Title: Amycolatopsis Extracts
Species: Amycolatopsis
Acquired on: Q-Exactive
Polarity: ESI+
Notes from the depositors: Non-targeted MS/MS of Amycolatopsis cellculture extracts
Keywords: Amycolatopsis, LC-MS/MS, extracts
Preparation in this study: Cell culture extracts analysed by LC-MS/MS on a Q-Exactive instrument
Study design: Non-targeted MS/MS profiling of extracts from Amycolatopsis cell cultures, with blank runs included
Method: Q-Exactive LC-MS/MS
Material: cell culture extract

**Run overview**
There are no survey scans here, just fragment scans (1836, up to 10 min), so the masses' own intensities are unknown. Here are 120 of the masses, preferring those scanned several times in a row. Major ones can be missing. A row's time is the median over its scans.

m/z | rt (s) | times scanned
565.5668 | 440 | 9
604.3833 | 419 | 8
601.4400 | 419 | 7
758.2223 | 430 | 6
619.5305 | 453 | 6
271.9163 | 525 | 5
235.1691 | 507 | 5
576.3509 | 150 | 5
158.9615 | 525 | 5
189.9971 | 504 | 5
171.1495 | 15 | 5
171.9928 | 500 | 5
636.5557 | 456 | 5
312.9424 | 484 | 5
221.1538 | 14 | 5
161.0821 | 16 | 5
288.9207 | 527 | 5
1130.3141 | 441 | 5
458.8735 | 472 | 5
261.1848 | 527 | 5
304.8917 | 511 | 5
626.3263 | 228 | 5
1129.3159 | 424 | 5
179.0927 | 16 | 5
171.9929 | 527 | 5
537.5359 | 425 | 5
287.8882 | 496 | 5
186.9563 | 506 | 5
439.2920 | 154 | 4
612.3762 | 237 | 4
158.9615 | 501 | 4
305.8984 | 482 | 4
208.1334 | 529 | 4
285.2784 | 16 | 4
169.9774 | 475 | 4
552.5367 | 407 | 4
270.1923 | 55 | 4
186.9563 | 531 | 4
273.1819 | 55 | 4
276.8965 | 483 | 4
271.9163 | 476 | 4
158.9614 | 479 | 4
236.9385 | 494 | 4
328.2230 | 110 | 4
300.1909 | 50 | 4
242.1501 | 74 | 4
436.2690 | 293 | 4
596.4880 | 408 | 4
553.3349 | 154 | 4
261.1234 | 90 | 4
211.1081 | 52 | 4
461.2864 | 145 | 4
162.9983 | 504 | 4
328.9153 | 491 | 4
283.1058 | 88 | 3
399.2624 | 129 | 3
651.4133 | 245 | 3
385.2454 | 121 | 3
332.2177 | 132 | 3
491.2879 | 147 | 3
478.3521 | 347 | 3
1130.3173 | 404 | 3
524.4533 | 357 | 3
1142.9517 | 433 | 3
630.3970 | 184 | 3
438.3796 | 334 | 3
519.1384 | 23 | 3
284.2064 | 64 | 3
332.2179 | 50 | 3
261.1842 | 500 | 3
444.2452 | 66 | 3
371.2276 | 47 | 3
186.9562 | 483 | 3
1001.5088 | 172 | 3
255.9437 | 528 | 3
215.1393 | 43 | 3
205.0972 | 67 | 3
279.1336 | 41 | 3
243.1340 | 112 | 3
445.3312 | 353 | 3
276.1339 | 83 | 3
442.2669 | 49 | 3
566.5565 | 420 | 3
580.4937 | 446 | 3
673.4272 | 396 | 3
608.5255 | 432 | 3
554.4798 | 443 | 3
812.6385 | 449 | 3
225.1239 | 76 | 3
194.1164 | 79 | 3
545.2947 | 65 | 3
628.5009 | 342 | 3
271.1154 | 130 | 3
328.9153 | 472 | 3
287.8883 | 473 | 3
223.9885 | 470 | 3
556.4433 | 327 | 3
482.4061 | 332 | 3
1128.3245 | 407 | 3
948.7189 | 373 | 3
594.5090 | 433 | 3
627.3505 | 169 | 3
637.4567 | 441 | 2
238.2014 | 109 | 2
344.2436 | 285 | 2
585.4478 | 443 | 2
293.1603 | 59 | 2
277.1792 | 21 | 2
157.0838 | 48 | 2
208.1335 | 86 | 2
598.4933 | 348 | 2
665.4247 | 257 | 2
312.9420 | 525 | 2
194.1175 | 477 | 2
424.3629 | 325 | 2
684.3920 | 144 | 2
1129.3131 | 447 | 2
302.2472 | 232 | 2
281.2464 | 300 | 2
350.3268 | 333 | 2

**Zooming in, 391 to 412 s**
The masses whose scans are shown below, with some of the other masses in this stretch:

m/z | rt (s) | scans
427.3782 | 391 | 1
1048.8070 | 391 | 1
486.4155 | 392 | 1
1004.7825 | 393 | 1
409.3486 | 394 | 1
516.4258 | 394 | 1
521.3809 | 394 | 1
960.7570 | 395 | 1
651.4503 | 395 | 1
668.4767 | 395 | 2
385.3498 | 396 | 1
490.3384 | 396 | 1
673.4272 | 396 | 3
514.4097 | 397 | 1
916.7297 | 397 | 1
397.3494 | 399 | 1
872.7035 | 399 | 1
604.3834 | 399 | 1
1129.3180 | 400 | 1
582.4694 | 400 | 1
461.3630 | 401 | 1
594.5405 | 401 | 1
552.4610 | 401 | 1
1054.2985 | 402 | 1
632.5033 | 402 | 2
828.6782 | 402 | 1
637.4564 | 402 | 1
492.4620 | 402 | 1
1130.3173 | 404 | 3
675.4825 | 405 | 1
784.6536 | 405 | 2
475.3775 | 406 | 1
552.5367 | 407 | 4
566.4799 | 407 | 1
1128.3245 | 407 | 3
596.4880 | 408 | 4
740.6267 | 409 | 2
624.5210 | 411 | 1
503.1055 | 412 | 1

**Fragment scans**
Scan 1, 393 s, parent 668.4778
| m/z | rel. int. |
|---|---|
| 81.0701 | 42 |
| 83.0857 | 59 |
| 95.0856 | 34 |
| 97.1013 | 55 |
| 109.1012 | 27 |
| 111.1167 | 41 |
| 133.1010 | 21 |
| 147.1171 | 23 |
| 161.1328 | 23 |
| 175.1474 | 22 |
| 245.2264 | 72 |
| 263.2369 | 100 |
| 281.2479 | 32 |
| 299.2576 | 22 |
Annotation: Fragments with one fitting formula: 161.1328 C12H17+, 147.1171 C11H15+, 133.1010 C10H13+, 111.1167 C8H15+, 109.1012 C8H13+, 97.1013 C7H13+, 95.0856 C7H11+, 83.0857 C6H11+, 81.0701 C6H9+. Formula: undetermined. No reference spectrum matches.

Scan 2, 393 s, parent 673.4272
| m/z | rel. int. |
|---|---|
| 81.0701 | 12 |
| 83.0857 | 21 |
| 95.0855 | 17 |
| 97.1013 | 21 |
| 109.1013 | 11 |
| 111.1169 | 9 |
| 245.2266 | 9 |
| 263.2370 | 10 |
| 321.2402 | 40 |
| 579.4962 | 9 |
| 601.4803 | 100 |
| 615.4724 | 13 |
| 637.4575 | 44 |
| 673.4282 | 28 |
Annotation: Fragments with one fitting formula: 111.1169 C8H15+, 109.1013 C8H13+, 97.1013 C7H13+, 95.0855 C7H11+, 83.0857 C6H11+, 81.0701 C6H9+. Formula: undetermined. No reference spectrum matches.

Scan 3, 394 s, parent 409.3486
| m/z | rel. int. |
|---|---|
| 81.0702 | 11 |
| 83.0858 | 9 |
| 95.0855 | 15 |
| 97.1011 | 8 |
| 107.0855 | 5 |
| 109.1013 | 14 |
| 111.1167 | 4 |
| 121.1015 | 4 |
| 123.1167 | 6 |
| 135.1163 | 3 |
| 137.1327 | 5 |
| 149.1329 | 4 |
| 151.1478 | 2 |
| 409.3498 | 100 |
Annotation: Fragments with one fitting formula: 151.1478 C11H19+, 149.1329 C11H17+, 137.1327 C10H17+, 135.1163 C10H15+, 123.1167 C9H15+, 121.1015 C9H13+, 111.1167 C8H15+, 109.1013 C8H13+, 107.0855 C8H11+, 97.1011 C7H13+, 95.0855 C7H11+, 83.0858 C6H11+, 81.0702 C6H9+. Formula candidates: C26H49OS+ 0.16. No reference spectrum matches.

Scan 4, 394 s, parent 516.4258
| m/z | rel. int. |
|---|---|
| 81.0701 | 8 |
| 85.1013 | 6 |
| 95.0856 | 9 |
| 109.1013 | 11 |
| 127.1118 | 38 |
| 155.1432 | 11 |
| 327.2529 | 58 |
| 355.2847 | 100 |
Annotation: Ion C29H58NO6+, likely [M+NH4]+ of C29H54O6; structure open. (p = 0.97). Likely class: Glycerolipids.
Peaks:
355.2847 C21H39O4+
327.2529 C19H35O4+
155.1432 C10H19O+
127.1118 C8H15O+
109.1013 C8H13+
95.0856 C7H11+
85.1013 C6H13+
81.0701 C6H9+

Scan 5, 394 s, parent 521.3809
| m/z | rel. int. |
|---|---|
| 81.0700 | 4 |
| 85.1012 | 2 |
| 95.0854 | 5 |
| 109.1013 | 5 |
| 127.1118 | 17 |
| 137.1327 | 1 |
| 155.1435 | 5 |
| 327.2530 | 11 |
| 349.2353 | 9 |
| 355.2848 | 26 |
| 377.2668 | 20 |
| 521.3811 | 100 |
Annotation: Comes out with scan 4, and the two masses fit one molecule, C29H54O6, as [M+NH4]+ there and [M+Na]+ here. That would make the ion C29H54NaO6+.
Peaks:
521.3811 C29H54NaO6+ (precursor)
377.2668 C21H38NaO4+
355.2848 C21H39O4+
349.2353 C19H34NaO4+
327.2530 C19H35O4+
155.1435 C10H19O+
137.1327 C10H17+
127.1118 C8H15O+
109.1013 C8H13+
95.0854 C7H11+
85.1012 C6H13+
81.0700 C6H9+

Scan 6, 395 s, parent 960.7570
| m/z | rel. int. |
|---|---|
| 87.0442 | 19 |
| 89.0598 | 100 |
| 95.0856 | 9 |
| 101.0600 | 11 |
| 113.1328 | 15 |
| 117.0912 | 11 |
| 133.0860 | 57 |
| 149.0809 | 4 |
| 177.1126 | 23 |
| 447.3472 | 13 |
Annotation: Fragments with one fitting formula: 133.0860 C6H13O3+, 117.0912 C6H13O2+, 113.1328 C8H17+, 101.0600 C5H9O2+, 95.0856 C7H11+, 89.0598 C4H9O2+, 87.0442 C4H7O2+. Formula: undetermined. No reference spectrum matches.

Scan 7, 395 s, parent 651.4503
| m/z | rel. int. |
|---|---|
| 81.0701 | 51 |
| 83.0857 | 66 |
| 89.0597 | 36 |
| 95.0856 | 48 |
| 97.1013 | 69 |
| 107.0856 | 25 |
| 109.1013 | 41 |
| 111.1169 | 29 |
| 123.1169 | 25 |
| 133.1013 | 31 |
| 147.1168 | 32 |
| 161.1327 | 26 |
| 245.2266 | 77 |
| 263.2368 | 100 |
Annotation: Fragments with one fitting formula: 161.1327 C12H17+, 147.1168 C11H15+, 133.1013 C10H13+, 123.1169 C9H15+, 111.1169 C8H15+, 109.1013 C8H13+, 107.0856 C8H11+, 97.1013 C7H13+, 95.0856 C7H11+, 89.0597 C4H9O2+, 83.0857 C6H11+, 81.0701 C6H9+. Formula: undetermined. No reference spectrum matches.

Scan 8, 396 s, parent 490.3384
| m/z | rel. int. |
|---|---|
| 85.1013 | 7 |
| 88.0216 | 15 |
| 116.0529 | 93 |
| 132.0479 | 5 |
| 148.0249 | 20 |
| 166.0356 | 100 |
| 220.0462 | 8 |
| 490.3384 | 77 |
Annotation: Fragments with one fitting formula: 85.1013 C6H13+. Formula candidates: C26H52NO3S2+ 0.19. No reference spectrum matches.

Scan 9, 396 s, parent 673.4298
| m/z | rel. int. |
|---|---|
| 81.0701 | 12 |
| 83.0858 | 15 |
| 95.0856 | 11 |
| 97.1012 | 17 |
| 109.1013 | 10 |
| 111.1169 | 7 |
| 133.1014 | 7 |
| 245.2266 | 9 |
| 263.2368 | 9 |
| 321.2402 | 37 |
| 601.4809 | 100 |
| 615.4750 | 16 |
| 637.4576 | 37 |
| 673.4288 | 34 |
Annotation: Fragments with one fitting formula: 133.1014 C10H13+, 111.1169 C8H15+, 109.1013 C8H13+, 97.1012 C7H13+, 95.0856 C7H11+, 83.0858 C6H11+, 81.0701 C6H9+. Formula: undetermined. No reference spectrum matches.

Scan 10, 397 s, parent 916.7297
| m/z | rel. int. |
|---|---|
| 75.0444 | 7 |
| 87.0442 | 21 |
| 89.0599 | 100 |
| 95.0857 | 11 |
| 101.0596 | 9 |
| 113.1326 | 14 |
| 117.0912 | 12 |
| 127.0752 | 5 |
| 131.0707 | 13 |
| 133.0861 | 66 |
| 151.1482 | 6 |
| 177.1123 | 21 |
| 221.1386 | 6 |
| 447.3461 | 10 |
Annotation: Fragments with one fitting formula: 151.1482 C11H19+, 133.0861 C6H13O3+, 131.0707 C6H11O3+, 117.0912 C6H13O2+, 113.1326 C8H17+, 101.0596 C5H9O2+, 95.0857 C7H11+, 89.0599 C4H9O2+, 87.0442 C4H7O2+, 75.0444 C3H7O2+. Formula: undetermined. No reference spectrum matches.

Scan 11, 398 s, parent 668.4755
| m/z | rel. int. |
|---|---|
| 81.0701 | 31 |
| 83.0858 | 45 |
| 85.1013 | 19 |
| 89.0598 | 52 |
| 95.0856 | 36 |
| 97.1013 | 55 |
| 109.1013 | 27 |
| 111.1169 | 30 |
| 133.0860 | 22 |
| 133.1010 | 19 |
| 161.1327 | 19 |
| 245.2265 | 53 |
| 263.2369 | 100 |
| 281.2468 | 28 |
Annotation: Fragments with one fitting formula: 161.1327 C12H17+, 133.1010 C10H13+, 133.0860 C6H13O3+, 111.1169 C8H15+, 109.1013 C8H13+, 97.1013 C7H13+, 95.0856 C7H11+, 89.0598 C4H9O2+, 85.1013 C6H13+, 83.0858 C6H11+, 81.0701 C6H9+. Formula candidates: C37H66NO9+ 0.29. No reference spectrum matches.

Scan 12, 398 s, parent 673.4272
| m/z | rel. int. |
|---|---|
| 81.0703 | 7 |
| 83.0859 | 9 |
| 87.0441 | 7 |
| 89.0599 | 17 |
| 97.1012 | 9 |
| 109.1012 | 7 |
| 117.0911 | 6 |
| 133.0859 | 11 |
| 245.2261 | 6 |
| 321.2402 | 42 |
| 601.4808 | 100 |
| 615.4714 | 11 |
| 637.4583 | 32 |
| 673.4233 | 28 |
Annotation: Fragments with one fitting formula: 133.0859 C6H13O3+, 117.0911 C6H13O2+, 109.1012 C8H13+, 97.1012 C7H13+, 89.0599 C4H9O2+, 87.0441 C4H7O2+, 83.0859 C6H11+, 81.0703 C6H9+. Formula: undetermined. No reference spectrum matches.

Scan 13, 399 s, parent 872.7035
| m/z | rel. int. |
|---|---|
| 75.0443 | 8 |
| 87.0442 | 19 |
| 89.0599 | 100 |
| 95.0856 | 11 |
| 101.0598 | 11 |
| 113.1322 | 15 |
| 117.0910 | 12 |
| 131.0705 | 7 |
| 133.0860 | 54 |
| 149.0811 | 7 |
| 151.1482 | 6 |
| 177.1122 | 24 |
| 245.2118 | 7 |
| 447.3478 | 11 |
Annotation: Fragments with one fitting formula: 151.1482 C11H19+, 133.0860 C6H13O3+, 131.0705 C6H11O3+, 117.0910 C6H13O2+, 113.1322 C8H17+, 101.0598 C5H9O2+, 95.0856 C7H11+, 89.0599 C4H9O2+, 87.0442 C4H7O2+, 75.0443 C3H7O2+. Formula: undetermined. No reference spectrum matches.

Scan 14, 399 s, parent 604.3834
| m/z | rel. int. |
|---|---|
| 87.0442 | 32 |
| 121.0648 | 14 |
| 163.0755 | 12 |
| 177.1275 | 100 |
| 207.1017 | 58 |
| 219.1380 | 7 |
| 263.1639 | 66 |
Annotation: Likely Cc1cc(CCC(=O)OCCOCCOCCOC(=O)CCc2cc(C)c(O)c(C(C)(C)C)c2)cc(C(C)(C)C)c1O (C34H50O8, [M+NH4]+). (p = 0.85). Likely class: Benzene and substituted derivatives.
Peaks:
263.1639 C16H23O3+ (*CCOC(=O)CCc1cc(C)c(O)c(C(C)(C)C)c1)
219.1380 C14H19O2+ (*C(=O)CCc1cc(C)c(O)c(C(C)(C)C)c1)
207.1017 C12H15O3+
177.1275 C12H17O+ (*Cc1cc(C)c(O)c(C(C)(C)C)c1)
163.0755 C10H11O2+
121.0648 C8H9O+
87.0442 C4H7O2+
Chance of each structure for C34H50O8 [M+NH4]+:
Cc1cc(CCC(=O)OCCOCCOCCOC(=O)CCc2cc(C)c(O)c(C(C)(C)C)c2)cc(C(C)(C)C)c1O, p=0.85
something else, p=0.15

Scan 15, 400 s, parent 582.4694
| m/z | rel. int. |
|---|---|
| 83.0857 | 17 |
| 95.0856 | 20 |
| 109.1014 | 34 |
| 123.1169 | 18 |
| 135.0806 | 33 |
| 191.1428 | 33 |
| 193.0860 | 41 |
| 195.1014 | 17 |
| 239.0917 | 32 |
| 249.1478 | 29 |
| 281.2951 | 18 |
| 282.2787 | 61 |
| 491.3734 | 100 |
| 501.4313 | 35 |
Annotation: Fragments with one fitting formula: 135.0806 C9H11O+, 123.1169 C9H15+, 109.1014 C8H13+, 95.0856 C7H11+, 83.0857 C6H11+. Formula: undetermined. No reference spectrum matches.

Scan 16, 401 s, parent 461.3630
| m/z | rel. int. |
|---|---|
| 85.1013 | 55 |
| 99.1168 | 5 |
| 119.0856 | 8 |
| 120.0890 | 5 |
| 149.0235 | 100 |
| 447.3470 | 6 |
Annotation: The ion is C29H49O4+. (p = 0.99).
Peaks:
447.3470 C28H47O4+ loss of CH2
149.0235 C8H5O3+
119.0856 C9H11+
99.1168 C7H15+
85.1013 C6H13+

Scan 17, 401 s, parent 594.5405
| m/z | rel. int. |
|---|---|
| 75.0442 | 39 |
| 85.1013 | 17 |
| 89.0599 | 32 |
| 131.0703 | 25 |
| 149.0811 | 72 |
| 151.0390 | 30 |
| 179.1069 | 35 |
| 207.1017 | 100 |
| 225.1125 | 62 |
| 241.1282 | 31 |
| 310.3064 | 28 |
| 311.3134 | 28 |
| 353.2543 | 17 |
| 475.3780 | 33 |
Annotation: Fragments with one fitting formula: 131.0703 C6H11O3+, 89.0599 C4H9O2+, 85.1013 C6H13+, 75.0442 C3H7O2+. Formula: undetermined. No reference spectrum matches.

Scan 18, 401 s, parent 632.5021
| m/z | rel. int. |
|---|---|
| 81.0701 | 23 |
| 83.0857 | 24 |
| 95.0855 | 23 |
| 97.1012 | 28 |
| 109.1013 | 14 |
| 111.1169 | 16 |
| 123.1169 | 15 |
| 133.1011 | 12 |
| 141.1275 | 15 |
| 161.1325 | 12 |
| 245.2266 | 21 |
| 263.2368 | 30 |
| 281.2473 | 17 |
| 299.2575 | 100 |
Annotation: Formula candidates: C35H71NO6P+ 0.69. Assuming C35H71NO6P+: fragment formulas: 299.2575 C18H35O3+, 281.2473 C18H33O2+, 263.2368 C18H31O+, 245.2266 C18H29+, 161.1325 C12H17+, 141.1275 C9H17O+, 133.1011 C10H13+, 123.1169 C9H15+, 111.1169 C8H15+, 109.1013 C8H13+, 97.1012 C7H13+, 95.0855 C7H11+, 83.0857 C6H11+, 81.0701 C6H9+. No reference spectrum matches.

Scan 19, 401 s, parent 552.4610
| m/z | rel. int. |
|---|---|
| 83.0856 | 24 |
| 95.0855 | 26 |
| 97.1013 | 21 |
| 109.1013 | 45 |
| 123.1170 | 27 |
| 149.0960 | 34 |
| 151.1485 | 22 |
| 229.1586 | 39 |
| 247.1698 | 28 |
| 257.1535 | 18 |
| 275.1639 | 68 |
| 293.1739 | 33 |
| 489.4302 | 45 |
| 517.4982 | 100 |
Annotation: Fragments with one fitting formula: 151.1485 C11H19+, 123.1170 C9H15+, 109.1013 C8H13+, 97.1013 C7H13+, 95.0855 C7H11+, 83.0856 C6H11+. Formula: undetermined. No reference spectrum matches.

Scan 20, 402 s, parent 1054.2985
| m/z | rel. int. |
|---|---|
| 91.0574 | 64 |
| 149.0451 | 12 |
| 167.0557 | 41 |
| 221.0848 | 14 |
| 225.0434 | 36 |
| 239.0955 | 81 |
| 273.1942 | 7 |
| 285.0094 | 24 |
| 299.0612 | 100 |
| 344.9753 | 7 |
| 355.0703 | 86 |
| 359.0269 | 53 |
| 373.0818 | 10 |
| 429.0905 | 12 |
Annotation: Likely siloxane background ion. (p = 0.95)

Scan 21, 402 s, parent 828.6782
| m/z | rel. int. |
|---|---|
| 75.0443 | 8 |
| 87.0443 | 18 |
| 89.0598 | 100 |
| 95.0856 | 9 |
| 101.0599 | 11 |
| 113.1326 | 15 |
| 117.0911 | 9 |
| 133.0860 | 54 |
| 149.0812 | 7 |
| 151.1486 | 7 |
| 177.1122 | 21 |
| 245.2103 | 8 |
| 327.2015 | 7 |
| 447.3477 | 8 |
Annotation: Ion formula probably C44H94NO12+. This scan alone may not settle the call. (p = 0.69).
Peaks:
447.3477 C28H47O4+
327.2015 C14H31O8+
245.2103 C14H29O3+
151.1486 C11H19+
149.0812 C6H13O4+
117.0911 C6H13O2+
113.1326 C8H17+
101.0599 C5H9O2+
95.0856 C7H11+
87.0443 C4H7O2+
75.0443 C3H7O2+

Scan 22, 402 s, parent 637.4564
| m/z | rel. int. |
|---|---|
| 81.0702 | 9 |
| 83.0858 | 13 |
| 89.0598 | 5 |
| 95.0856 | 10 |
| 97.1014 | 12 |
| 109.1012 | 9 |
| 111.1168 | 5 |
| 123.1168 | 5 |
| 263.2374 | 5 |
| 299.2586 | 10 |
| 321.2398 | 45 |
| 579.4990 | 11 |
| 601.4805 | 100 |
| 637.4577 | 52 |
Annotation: Precursor loses HCl to 601.4805. Fragments with one fitting formula: 123.1168 C9H15+, 111.1168 C8H15+, 109.1012 C8H13+, 97.1014 C7H13+, 95.0856 C7H11+, 89.0598 C4H9O2+, 83.0858 C6H11+, 81.0702 C6H9+. Formula: undetermined. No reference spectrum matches.

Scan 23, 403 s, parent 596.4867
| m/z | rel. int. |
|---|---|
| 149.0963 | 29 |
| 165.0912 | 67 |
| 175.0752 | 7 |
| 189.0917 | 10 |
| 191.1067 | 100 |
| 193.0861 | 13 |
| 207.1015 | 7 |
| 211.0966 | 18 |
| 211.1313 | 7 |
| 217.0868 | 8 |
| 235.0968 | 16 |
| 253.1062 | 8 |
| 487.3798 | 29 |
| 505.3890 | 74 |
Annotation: Ion C35H66NO6+, likely [M+NH4]+ of C35H62O6; structure open. (p = 0.82).
Peaks:
253.1062 C13H17O5+
235.0968 C13H15O4+
217.0868 C13H13O3+
211.0966 C11H15O4+
207.1015 C12H15O3+
193.0861 C11H13O3+
191.1067 C12H15O2+
189.0917 C12H13O2+
175.0752 C11H11O2+
165.0912 C10H13O2+
149.0963 C10H13O+
Chance of each structure for C35H62O6 [M+NH4]+:
CCCCCCCCCCCCCCCCCCOC(=O)CC1OC2OC3(C)CCC4C(C)CCC(C1C)C24OO3, p=0.28
CCCCCCCCCOc1c(O)c(OC(=O)O)c(CCCCC)c(CCCCC)c1OCCCCCCCCC, p=0.06
something else, p=0.66

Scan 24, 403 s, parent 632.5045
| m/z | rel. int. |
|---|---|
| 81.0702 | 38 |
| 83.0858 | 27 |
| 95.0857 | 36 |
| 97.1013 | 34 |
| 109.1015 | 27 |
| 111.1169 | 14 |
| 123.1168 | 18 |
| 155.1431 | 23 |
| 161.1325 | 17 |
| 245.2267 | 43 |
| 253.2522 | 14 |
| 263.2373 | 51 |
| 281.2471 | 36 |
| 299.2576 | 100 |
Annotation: Formula candidates: C42H66NO3+ 0.74. Assuming C42H66NO3+: fragments: 299.2576 C18H35O3+, 281.2471 C18H33O2+, 263.2373 C18H31O+, 253.2522 C17H33O+, 245.2267 C18H29+, 161.1325 C12H17+, 155.1431 C10H19O+, 123.1168 C9H15+, 111.1169 C8H15+, 109.1015 C8H13+, 97.1013 C7H13+, 95.0857 C7H11+, 83.0858 C6H11+, 81.0702 C6H9+. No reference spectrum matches.

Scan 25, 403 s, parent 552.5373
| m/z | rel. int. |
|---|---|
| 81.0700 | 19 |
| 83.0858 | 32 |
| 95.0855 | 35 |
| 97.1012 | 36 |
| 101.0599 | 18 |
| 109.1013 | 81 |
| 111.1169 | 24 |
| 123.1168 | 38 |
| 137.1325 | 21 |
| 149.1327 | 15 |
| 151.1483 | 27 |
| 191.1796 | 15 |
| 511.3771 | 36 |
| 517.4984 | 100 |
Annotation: Ion formula probably C35H70NO3+. (p = 0.61).
Peaks:
517.4984 C35H65O2+ loss of H2O + NH3
191.1796 C14H23+
151.1483 C11H19+
149.1327 C11H17+
137.1325 C10H17+
123.1168 C9H15+
111.1169 C8H15+
109.1013 C8H13+
101.0599 C5H9O2+
97.1012 C7H13+
95.0855 C7H11+
83.0858 C6H11+
81.0700 C6H9+

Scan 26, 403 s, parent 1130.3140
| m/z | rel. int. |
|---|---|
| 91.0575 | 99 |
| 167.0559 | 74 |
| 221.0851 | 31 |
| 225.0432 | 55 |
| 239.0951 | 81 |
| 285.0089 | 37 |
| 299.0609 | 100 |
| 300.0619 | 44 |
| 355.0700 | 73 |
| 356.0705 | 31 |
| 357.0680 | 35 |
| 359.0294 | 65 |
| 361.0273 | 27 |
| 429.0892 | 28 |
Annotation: Likely siloxane background ion. (p = 0.95)

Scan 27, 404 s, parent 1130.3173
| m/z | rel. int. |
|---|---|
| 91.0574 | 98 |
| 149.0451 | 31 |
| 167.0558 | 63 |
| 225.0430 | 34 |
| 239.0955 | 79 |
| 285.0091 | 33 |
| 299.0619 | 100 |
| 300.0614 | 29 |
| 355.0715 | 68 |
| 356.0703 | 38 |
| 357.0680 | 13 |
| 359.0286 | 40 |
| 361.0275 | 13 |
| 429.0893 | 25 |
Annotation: Likely siloxane background ion. (p = 0.95)

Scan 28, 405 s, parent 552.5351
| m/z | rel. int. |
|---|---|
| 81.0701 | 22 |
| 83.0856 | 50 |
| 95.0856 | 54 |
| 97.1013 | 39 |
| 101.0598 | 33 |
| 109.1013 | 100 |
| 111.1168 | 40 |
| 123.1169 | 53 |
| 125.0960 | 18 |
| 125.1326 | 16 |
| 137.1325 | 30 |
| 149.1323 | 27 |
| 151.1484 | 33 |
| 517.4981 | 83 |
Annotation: Ion formula probably C35H70NO3+. (p = 0.61).
Peaks:
517.4981 C35H65O2+ loss of H2O + NH3
151.1484 C11H19+
149.1323 C11H17+
137.1325 C10H17+
125.1326 C9H17+
125.0960 C8H13O+
123.1169 C9H15+
111.1168 C8H15+
109.1013 C8H13+
101.0598 C5H9O2+
97.1013 C7H13+
95.0856 C7H11+
83.0856 C6H11+
81.0701 C6H9+

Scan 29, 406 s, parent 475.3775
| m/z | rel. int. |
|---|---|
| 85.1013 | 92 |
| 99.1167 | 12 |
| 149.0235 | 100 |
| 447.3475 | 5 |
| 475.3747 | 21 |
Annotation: The ion is C30H51O4+. (p = 0.99).
Peaks:
475.3747 C30H51O4+ (precursor)
447.3475 C28H47O4+ loss of C2H4
149.0235 C8H5O3+
99.1167 C7H15+
85.1013 C6H13+

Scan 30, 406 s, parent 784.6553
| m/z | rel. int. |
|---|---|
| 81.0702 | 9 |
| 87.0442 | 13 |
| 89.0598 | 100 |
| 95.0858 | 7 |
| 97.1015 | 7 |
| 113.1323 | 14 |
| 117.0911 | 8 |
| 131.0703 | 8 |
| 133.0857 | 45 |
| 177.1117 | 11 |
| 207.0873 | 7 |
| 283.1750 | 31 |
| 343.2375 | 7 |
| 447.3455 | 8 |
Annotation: Ion C42H90NO11+, likely [M+NH4]+ of C42H86O11; structure open. This scan alone may not settle the call. (p = 0.72).
Peaks:
283.1750 C12H27O7+
207.0873 C8H15O6+
131.0703 C6H11O3+
117.0911 C6H13O2+
113.1323 C8H17+
97.1015 C7H13+
95.0858 C7H11+
87.0442 C4H7O2+
81.0702 C6H9+

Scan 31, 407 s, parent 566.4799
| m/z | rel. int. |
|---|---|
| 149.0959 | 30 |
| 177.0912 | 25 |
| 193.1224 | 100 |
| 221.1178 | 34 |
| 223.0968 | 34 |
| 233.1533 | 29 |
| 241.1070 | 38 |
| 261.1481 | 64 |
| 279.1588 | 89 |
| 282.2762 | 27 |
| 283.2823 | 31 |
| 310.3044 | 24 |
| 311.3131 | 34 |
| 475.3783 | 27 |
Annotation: Ion formula probably C34H64NO5+. This scan alone may not settle the call. (p = 0.64).
Peaks:
279.1588 C16H23O4+
261.1481 C16H21O3+
241.1070 C12H17O5+
233.1533 C15H21O2+
223.0968 C12H15O4+
221.1178 C13H17O3+
193.1224 C12H17O2+
177.0912 C11H13O2+
149.0959 C10H13O+

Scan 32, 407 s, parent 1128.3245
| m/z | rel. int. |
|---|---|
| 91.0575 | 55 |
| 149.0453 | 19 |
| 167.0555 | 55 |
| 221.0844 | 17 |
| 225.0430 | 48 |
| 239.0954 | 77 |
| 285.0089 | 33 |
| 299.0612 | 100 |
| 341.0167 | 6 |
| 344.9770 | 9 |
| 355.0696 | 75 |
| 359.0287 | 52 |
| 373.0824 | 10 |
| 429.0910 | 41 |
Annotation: Likely siloxane background ion. (p = 0.95)

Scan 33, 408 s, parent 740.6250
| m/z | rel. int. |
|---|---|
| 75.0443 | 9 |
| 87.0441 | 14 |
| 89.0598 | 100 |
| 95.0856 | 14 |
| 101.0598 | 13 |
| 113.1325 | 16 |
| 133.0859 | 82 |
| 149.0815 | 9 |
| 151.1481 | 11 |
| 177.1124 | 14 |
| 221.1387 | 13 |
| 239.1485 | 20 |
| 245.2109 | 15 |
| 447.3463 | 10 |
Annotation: Fragments with one fitting formula: 151.1481 C11H19+, 133.0859 C6H13O3+, 113.1325 C8H17+, 101.0598 C5H9O2+, 95.0856 C7H11+, 89.0598 C4H9O2+, 87.0441 C4H7O2+, 75.0443 C3H7O2+. Formula: undetermined. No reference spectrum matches.

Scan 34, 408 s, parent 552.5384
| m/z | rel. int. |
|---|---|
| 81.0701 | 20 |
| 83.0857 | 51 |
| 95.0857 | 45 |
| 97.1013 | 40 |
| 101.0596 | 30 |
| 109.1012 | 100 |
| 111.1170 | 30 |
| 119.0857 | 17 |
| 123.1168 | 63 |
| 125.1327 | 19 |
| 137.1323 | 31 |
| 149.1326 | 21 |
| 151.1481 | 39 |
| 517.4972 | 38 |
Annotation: Ion formula probably C35H70NO3+. (p = 0.61).
Peaks:
517.4972 C35H65O2+ loss of H2O + NH3
151.1481 C11H19+
149.1326 C11H17+
137.1323 C10H17+
125.1327 C9H17+
123.1168 C9H15+
119.0857 C9H11+
111.1170 C8H15+
109.1012 C8H13+
101.0596 C5H9O2+
97.1013 C7H13+
95.0857 C7H11+
83.0857 C6H11+
81.0701 C6H9+

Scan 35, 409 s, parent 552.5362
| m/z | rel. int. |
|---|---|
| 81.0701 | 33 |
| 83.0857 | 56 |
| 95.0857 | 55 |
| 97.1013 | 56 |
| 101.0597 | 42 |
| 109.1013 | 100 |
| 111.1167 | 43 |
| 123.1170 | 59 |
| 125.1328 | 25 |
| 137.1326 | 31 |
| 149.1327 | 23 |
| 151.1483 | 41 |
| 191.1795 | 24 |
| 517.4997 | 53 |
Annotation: Ion formula probably C35H70NO3+. (p = 0.61).
Peaks:
517.4997 C35H65O2+ loss of H2O + NH3
191.1795 C14H23+
151.1483 C11H19+
149.1327 C11H17+
137.1326 C10H17+
125.1328 C9H17+
123.1170 C9H15+
111.1167 C8H15+
109.1013 C8H13+
101.0597 C5H9O2+
97.1013 C7H13+
95.0857 C7H11+
83.0857 C6H11+
81.0701 C6H9+

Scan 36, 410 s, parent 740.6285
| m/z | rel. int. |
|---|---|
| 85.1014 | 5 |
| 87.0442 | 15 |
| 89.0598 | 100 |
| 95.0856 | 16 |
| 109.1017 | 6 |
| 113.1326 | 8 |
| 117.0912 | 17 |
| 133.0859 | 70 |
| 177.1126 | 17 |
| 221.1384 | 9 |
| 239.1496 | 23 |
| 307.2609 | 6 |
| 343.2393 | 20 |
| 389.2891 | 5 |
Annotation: Fragments with one fitting formula: 133.0859 C6H13O3+, 117.0912 C6H13O2+, 113.1326 C8H17+, 109.1017 C8H13+, 95.0856 C7H11+, 89.0598 C4H9O2+, 87.0442 C4H7O2+, 85.1014 C6H13+. Formula: undetermined. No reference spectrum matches.

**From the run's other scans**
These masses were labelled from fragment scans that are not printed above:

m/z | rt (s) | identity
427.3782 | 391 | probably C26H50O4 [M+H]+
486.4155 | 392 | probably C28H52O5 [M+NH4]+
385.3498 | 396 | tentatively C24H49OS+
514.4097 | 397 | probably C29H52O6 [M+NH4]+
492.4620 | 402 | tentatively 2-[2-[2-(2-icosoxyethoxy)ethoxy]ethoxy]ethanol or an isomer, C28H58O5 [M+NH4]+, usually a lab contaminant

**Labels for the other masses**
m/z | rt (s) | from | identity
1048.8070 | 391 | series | probably a PEG-type polymer or detergent, one of a series 44.026 Da apart in neutral mass
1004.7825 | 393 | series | probably a PEG-type polymer or detergent, one of a series 44.026 Da apart in neutral mass
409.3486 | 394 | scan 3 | unknown
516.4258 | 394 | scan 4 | probably C29H54O6 [M+NH4]+
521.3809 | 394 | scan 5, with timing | probably [M+Na]+ of the molecule that gives 516.4258 (C29H54O6)
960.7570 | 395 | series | probably a PEG-type polymer or detergent, one of a series 44.026 Da apart in neutral mass
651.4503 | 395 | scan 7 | unknown
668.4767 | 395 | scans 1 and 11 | unknown
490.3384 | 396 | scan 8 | unknown
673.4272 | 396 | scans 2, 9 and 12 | unknown
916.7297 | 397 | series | probably a PEG-type polymer or detergent, one of a series 44.026 Da apart in neutral mass
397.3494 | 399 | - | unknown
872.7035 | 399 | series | probably a PEG-type polymer or detergent, one of a series 44.026 Da apart in neutral mass
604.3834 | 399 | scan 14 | likely Cc1cc(CCC(=O)OCCOCCOCCOC(=O)CCc2cc(C)c(O)c(C(C)(C)C)c2)cc(C(C)(C)C)c1O, C34H50O8 [M+NH4]+, usually a lab contaminant
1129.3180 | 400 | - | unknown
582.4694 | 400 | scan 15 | unknown
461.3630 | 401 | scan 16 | C29H49O4+
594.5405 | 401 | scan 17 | unknown
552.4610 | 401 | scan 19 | unknown
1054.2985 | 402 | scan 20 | probably a siloxane background ion
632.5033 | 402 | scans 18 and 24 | unknown
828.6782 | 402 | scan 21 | tentatively C44H94NO12+, in a PEG-type series, so probably a contaminant
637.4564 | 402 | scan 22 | unknown
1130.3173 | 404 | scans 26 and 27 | probably a siloxane background ion
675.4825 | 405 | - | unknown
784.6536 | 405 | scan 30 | probably C42H86O11 [M+NH4]+, in a PEG-type series, so probably a contaminant
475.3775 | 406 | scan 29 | C30H51O4+
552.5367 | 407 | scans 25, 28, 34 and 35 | tentatively C35H70NO3+
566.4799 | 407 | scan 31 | tentatively C34H64NO5+
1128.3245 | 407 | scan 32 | probably a siloxane background ion
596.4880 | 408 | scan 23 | probably C35H62O6 [M+NH4]+
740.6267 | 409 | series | probably a PEG-type polymer or detergent, one of a series 44.026 Da apart in neutral mass
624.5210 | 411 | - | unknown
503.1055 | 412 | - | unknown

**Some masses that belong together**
- At 394 s, 2 masses probably come from one molecule, C29H54O6: 516.4258 [M+NH4]+ and 521.3809 [M+Na]+.